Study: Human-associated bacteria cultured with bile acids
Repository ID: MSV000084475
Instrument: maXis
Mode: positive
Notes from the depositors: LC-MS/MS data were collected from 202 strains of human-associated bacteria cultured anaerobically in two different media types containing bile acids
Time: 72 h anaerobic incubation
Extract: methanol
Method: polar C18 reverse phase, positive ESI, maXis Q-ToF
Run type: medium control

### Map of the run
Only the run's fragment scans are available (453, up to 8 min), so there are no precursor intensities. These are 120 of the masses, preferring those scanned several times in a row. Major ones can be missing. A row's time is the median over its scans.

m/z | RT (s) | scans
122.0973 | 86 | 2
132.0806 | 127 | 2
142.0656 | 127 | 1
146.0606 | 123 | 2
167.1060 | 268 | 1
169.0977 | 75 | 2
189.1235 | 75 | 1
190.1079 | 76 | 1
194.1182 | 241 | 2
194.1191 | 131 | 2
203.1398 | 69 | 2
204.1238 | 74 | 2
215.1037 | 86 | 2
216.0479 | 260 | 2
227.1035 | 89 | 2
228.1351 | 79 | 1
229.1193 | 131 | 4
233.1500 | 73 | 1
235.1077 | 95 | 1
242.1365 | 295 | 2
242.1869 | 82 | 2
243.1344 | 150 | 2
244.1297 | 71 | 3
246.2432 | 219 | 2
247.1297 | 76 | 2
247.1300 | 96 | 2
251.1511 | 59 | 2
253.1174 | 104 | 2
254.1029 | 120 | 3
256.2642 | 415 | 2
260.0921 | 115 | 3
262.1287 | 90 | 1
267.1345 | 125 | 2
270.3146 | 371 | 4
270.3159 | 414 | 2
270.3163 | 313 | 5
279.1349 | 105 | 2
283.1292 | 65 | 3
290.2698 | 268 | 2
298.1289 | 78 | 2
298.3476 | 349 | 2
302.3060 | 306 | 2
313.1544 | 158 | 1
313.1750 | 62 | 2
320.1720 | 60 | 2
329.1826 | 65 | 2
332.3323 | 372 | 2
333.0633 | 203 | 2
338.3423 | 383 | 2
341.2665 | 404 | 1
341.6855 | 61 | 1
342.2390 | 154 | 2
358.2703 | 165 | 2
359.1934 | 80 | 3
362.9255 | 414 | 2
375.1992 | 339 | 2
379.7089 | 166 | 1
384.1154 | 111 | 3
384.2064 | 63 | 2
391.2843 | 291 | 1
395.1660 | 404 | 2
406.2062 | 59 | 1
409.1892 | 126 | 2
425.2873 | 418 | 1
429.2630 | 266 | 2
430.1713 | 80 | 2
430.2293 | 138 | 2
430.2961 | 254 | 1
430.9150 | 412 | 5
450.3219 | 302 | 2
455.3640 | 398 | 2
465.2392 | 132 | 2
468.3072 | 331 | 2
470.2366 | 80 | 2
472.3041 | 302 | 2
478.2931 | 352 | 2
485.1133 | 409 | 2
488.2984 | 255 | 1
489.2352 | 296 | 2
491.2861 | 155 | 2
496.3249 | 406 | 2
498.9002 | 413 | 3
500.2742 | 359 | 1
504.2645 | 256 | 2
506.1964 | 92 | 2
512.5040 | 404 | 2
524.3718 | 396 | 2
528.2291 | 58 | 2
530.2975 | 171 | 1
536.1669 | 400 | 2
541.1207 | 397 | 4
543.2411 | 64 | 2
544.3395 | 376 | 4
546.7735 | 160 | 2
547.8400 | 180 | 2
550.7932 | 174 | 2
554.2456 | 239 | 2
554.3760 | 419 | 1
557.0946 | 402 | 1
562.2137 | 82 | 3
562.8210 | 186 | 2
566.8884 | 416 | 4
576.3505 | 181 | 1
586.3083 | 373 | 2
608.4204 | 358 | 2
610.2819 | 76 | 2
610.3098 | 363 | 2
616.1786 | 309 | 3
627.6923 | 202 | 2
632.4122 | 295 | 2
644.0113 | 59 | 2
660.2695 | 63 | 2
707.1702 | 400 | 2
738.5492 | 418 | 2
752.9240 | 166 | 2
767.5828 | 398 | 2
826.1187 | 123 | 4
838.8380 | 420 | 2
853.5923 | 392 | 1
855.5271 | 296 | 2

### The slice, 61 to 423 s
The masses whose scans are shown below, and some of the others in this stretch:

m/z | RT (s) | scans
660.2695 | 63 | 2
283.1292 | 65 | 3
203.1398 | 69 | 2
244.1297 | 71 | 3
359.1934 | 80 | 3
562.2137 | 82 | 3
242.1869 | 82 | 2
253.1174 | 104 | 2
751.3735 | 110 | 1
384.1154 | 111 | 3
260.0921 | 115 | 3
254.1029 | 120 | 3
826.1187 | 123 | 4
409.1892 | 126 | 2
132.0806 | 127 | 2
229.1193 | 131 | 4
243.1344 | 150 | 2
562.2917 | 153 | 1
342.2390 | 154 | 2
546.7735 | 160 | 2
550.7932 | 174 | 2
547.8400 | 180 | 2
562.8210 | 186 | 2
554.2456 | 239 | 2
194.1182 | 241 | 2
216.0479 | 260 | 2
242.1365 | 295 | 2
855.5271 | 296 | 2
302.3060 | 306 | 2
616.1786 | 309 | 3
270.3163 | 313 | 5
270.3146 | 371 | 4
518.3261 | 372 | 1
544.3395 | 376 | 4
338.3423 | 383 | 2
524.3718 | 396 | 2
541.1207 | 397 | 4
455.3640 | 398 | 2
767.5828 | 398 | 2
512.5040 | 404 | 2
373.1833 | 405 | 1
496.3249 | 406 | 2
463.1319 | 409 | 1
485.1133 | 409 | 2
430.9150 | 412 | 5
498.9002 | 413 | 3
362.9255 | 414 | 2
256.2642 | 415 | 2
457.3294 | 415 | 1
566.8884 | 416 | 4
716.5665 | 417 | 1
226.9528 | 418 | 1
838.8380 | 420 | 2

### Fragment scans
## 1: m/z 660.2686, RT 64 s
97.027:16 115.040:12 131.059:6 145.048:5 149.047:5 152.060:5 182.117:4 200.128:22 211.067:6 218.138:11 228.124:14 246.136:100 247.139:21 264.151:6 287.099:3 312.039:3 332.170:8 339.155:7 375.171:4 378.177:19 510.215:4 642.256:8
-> Ion C32H35FN9O6+; neutral C32H34FN9O6, RDBE 20; structure open.
Peaks: 642.256 C32H33FN9O5+ loss of H2O; 218.138 C10H20NO4+; 200.128 C10H18NO3+; 115.040 C5H7O3+; 97.027 C3H3N3O+•

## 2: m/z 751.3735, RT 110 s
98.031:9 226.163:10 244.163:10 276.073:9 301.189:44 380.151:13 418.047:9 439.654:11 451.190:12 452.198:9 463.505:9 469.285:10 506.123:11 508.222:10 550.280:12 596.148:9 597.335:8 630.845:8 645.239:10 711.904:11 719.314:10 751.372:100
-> Ion C41H48FN8O5+; neutral C41H47FN8O5, RDBE 22; structure open.
Peaks: 751.372 C41H48FN8O5+ precursor; 508.222 C31H30N3O4+; 506.123 C26H16N7O5+; 244.163 C17H21F+•

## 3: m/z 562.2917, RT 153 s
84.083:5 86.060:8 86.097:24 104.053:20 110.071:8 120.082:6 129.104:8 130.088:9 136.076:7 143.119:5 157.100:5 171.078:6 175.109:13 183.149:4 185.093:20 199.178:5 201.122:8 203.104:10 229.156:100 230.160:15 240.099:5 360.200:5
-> C24H44N5O8S+; most likely C24H43N5O8S as [M+H]+. No structure assigned. (p = 0.91).
Peaks: 240.099 C10H14N3O4+; 229.156 C11H21N2O3+; 203.104 C8H15N2O4+; 185.093 C8H13N2O3+; 183.149 C10H19N2O+; 171.078 C7H11N2O3+; 136.076 C8H10NO+; 110.071 C5H8N3+; 104.053 C4H10NS+; 86.097 C5H12N+; 86.060 C4H8NO+

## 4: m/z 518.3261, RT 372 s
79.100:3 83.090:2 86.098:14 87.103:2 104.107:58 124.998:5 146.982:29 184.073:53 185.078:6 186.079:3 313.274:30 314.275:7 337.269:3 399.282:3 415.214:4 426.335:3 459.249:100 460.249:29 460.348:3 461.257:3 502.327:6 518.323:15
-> The ion is C24H50NNaO7P+. (p = 1.00).
Peaks: 518.323 C24H50NNaO7P+ precursor; 459.249 C21H41NaO7P+ loss of C3H9N; 313.274 C19H37O3+; 146.982 C2H5NaO4P+; 104.107 C5H14NO+

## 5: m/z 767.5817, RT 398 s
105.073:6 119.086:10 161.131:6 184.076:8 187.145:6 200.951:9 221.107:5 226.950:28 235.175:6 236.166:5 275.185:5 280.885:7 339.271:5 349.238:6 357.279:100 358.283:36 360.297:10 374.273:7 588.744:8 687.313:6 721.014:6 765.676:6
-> Tentative composition C48H79O7+. (p = 0.79).
Peaks: 357.279 C24H37O2+; 349.238 C21H33O4+; 275.185 C14H27O5+; 119.086 C9H11+

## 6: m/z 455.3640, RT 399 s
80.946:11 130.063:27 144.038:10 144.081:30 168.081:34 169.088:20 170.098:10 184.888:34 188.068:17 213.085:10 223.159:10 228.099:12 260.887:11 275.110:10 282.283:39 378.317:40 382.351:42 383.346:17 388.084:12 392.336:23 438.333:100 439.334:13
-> Tentative composition C29H47N2O2+.

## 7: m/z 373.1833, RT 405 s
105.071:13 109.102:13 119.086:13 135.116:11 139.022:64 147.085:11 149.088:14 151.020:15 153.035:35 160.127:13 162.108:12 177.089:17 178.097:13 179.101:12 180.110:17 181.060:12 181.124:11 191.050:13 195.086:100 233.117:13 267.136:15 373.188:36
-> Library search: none. Formula: undetermined. By mass alone: 135.116 C10H15+, 119.086 C9H11+, 109.102 C8H13+.

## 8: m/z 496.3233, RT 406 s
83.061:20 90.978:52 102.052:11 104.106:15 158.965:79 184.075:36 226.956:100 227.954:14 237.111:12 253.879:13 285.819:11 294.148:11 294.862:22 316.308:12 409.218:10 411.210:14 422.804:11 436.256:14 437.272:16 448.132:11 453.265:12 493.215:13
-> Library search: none. Formula: undetermined. By mass alone: 104.106 C5H14NO+, 83.061 C4H7N2+.

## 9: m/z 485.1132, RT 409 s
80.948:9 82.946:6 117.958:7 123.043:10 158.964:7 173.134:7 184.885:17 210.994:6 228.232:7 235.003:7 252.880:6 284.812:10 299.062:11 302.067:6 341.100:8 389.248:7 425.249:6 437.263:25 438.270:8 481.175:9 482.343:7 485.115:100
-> The ion is C23H21F3N2NaO3S+. Another ion of the same compound would help confirm this.

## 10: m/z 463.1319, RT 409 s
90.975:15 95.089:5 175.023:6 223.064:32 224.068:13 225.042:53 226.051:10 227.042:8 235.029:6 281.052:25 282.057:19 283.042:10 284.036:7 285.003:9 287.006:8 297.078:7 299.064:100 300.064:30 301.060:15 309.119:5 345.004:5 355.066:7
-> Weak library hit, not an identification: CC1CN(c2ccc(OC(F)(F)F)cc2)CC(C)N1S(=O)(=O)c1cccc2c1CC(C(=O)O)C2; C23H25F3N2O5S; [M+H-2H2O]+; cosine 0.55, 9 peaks. Formula: undetermined.

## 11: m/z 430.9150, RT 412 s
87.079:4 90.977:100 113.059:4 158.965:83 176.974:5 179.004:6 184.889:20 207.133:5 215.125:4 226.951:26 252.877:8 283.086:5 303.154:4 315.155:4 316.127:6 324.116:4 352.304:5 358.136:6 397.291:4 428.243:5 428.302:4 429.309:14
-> Likely salt cluster ion. (p = 0.80)

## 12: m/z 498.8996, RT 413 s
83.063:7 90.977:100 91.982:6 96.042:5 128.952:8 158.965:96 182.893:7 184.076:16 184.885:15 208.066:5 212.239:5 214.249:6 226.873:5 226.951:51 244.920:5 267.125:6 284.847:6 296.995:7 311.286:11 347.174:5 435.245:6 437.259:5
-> Likely salt cluster ion. (p = 0.80)

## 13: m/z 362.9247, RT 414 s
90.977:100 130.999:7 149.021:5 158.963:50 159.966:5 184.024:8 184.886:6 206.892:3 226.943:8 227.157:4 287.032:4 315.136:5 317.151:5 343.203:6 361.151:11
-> Likely salt cluster ion. (p = 0.80)

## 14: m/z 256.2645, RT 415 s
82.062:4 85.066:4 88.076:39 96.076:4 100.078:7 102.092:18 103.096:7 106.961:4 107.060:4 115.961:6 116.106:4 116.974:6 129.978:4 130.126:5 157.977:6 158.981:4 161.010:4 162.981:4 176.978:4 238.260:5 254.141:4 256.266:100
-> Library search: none. Formula: undetermined. By mass alone: 102.092 C5H12NO+, 88.076 C4H10NO+.

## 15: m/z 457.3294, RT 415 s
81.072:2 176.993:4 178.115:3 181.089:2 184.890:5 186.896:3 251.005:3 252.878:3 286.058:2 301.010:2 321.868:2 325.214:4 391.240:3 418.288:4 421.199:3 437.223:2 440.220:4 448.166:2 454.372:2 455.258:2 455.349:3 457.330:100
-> Tentative composition C27H46NaO4+. Another ion of the same compound would help confirm this.

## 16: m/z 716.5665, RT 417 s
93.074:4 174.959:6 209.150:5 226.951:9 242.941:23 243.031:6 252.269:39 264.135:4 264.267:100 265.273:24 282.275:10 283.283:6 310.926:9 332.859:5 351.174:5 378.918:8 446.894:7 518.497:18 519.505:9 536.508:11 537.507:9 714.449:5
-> The ion is C40H78NO9+.

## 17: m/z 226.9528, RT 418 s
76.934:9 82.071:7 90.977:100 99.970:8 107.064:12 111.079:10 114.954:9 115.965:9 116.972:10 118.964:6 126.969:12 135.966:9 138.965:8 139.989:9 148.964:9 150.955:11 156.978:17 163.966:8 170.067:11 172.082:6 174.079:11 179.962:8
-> Likely salt cluster ion. (p = 0.65)

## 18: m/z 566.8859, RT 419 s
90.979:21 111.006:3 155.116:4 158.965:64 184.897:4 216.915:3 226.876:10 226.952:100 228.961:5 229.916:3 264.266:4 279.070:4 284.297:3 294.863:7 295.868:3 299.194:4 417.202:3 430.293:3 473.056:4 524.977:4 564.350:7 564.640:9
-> Likely salt cluster ion. (p = 0.80)

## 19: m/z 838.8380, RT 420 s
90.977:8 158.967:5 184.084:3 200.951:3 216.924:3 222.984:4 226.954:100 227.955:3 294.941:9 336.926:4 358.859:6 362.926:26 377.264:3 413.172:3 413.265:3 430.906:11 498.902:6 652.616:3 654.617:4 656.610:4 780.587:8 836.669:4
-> Likely salt cluster ion. (p = 0.76)

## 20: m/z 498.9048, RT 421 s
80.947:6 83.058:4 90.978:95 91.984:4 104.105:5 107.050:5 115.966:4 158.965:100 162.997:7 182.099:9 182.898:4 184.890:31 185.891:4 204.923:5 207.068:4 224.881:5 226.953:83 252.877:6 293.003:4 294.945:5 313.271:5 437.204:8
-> Likely salt cluster ion. (p = 0.80)

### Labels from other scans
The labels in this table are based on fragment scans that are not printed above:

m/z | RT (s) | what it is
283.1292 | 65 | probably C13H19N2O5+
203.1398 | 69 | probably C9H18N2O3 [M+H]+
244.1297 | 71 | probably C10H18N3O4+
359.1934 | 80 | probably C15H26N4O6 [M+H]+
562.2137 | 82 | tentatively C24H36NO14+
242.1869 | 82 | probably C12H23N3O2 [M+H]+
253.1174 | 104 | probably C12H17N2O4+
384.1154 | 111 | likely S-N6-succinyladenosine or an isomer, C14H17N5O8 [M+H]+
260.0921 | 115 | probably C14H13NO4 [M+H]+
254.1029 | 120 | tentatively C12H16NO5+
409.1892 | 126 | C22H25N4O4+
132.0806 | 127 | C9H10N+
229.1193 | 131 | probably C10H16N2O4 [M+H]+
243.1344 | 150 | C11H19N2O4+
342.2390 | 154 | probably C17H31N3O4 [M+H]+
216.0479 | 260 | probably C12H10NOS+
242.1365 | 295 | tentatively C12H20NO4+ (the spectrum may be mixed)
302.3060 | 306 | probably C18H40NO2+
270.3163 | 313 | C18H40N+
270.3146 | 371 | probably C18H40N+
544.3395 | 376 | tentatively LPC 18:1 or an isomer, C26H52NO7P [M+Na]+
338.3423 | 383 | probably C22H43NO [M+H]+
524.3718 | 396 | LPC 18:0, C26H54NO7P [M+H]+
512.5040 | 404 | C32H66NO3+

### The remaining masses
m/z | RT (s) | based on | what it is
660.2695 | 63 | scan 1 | C32H35FN9O6+
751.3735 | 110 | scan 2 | C41H48FN8O5+
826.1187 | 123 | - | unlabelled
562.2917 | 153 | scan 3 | probably C24H43N5O8S [M+H]+
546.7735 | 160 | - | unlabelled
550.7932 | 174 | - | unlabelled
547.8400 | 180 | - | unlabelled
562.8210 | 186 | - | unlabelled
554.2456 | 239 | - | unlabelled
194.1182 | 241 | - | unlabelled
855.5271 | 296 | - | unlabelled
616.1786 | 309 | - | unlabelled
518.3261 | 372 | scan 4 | C24H50NNaO7P+
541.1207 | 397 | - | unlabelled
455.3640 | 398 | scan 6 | tentatively C29H47N2O2+
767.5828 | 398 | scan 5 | tentatively C48H79O7+
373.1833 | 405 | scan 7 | unlabelled
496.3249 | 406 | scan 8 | unlabelled
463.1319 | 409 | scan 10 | unlabelled
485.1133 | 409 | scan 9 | probably C23H21F3N2NaO3S+
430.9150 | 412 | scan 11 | probably a salt cluster ion
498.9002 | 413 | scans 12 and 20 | probably a salt cluster ion
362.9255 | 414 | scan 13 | probably a salt cluster ion
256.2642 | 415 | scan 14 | unlabelled
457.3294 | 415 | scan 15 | tentatively C27H46NaO4+
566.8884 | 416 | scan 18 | probably a salt cluster ion
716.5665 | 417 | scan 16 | probably C40H78NO9+
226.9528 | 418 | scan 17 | probably a salt cluster ion
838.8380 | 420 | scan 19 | probably a salt cluster ion